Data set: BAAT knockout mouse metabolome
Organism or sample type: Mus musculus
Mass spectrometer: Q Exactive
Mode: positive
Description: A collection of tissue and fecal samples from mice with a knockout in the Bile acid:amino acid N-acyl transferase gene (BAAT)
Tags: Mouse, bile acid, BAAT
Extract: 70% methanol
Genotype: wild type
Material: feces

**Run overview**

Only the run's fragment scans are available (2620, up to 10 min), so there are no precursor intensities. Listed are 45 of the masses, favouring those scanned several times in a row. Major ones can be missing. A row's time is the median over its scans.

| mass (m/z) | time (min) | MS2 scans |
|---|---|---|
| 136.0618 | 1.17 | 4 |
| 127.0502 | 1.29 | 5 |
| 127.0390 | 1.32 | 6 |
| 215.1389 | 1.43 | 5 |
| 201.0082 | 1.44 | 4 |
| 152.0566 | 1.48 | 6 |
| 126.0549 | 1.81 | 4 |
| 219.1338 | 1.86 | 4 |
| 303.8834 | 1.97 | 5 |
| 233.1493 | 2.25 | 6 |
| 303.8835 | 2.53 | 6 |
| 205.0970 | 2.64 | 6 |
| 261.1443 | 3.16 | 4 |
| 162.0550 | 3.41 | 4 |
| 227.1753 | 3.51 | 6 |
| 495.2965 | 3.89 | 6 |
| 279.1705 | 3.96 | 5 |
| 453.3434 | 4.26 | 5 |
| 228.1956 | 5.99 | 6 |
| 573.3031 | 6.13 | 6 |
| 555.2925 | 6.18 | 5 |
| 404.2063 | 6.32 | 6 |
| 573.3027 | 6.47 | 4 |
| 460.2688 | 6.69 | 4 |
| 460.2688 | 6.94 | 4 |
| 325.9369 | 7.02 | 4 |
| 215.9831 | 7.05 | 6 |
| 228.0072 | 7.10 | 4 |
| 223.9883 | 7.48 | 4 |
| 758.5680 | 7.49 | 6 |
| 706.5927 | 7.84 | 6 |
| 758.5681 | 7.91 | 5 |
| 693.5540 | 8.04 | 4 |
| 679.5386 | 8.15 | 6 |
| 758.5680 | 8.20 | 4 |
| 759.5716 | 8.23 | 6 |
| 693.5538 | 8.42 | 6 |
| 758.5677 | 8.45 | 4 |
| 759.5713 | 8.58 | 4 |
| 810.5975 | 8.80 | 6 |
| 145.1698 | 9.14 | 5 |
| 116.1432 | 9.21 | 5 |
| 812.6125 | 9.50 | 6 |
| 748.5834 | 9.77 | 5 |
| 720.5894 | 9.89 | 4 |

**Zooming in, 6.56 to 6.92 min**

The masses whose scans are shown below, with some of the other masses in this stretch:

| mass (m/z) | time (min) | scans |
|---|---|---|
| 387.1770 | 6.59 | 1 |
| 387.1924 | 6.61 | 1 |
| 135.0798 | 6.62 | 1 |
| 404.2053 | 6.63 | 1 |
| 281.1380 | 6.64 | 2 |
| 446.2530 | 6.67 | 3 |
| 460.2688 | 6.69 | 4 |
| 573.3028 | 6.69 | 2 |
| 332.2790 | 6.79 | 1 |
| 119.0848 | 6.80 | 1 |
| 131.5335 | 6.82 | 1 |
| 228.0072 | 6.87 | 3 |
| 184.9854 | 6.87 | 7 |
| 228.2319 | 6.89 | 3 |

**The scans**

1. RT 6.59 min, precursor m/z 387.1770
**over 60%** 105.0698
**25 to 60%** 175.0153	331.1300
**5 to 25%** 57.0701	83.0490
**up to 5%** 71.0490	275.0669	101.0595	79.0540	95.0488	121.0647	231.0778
Ion formula probably C20H28NaO6+. Another ion of the same compound would help confirm this. Estimated probability 0.79.
Peaks:
57.0701: C4H9+
71.0490: C4H7O+
83.0490: C5H7O+
105.0698: C8H9+

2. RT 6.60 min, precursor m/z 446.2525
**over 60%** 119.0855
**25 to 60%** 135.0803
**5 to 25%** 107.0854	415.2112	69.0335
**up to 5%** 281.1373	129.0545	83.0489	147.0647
Ion C25H36NO6+, likely [M+NH4]+ of C25H32O6; structure open. Estimated probability 0.90.
Peaks:
69.0335: C4H5O+
107.0854: C8H11+
119.0855: C9H11+
135.0803: C9H11O+
415.2112: C24H31O6+ (CH5N lost)
Structure candidates for C25H32O6 [M+NH4]+, most likely first:
Cc1ccc(C2OC(C(O)CO)C3OC(c4ccc(C)c(C)c4)OC(C)C3O2)cc1C (13%)
Cc1ccc(C2OC3COC(c4ccc(C(C)C)cc4)OC3C(C(O)CO)O2)cc1C (9%)
Cc1ccc(C2OCC3OC(c4ccc(C(C)C)cc4)OC(C(O)CO)C3O2)cc1C (5%)
something else (73%)

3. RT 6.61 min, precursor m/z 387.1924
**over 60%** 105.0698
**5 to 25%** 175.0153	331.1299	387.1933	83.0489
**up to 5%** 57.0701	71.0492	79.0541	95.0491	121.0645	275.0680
Ion formula probably C21H27N2O5+. This scan alone may not settle the call. Estimated probability 0.66.
Peaks:
83.0489: C5H7O+
105.0698: C8H9+
387.1933: precursor

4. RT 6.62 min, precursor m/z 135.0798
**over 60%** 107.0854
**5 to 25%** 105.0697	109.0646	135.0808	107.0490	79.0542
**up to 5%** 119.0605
Ion C9H11O+, likely [M+H]+ of C9H10O; structure open. Estimated probability 0.87. Likely class: Benzene and substituted derivatives.
Peaks:
79.0542: C6H7+ (C3H4O lost)
105.0697: C8H9+ (CH2O lost)
107.0490: C7H7O+ (C2H4 lost)
107.0854: C8H11+ (CO lost)
109.0646: C7H9O+ (C2H2 lost)
135.0808: precursor
Structure candidates for C9H10O [M+H]+, most likely first:
3,4-Dimethylbenzaldehyde, Cc1ccc(C=O)cc1C (15%)
2,4-Dimethylbenzaldehyde, Cc1ccc(C=O)c(C)c1 (7%)
3,5-Dimethylbenzaldehyde, Cc1cc(C)cc(C=O)c1 (4%)
something else (74%)

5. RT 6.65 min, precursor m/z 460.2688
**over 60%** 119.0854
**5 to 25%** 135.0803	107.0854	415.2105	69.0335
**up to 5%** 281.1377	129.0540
Ion formula probably C26H38NO6+. This scan alone may not settle the call. Estimated probability 0.70.
Peaks:
69.0335: C4H5O+
107.0854: C8H11+
119.0854: C9H11+
135.0803: C9H11O+
415.2105: C24H31O6+ (C2H7N lost)

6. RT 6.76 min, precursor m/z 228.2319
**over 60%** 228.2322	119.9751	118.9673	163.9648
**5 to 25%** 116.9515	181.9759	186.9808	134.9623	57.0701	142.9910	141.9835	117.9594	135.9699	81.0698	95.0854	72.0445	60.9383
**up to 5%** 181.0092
Likely inorganic or metal-containing ion. Estimated probability 0.80.

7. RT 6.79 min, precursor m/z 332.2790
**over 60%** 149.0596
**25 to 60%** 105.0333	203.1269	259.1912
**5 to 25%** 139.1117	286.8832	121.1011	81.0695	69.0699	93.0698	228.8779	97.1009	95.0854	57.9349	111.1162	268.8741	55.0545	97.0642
Composition C18H38NO4+; not identified further.

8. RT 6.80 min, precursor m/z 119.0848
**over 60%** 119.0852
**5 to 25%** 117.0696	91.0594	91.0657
Ion formula probably C9H11+.

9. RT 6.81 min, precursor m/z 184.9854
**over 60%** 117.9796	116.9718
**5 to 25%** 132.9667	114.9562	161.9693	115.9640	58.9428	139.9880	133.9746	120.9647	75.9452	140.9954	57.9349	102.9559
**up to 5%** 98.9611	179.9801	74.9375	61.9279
Likely inorganic or metal-containing ion. Estimated probability 0.80.

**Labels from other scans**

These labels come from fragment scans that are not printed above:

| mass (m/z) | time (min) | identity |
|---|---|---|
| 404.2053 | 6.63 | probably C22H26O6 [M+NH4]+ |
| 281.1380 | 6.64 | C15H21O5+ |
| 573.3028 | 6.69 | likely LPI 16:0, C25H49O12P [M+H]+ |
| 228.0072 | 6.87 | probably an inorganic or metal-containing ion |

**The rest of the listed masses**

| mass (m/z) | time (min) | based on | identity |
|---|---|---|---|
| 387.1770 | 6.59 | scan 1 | tentatively C20H28NaO6+ |
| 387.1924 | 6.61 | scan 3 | tentatively C21H27N2O5+ |
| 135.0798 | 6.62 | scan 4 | probably C9H10O [M+H]+ |
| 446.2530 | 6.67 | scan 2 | probably C25H32O6 [M+NH4]+ |
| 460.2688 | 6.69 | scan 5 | tentatively C26H38NO6+ |
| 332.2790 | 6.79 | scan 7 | probably C18H38NO4+ |
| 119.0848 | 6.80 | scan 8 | tentatively C9H11+ |
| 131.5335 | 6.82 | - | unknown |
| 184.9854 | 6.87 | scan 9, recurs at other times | probably an inorganic or metal-containing ion (perhaps background, or a peak's tail) |
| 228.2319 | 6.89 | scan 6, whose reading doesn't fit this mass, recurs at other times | unknown (perhaps background, or a peak's tail) |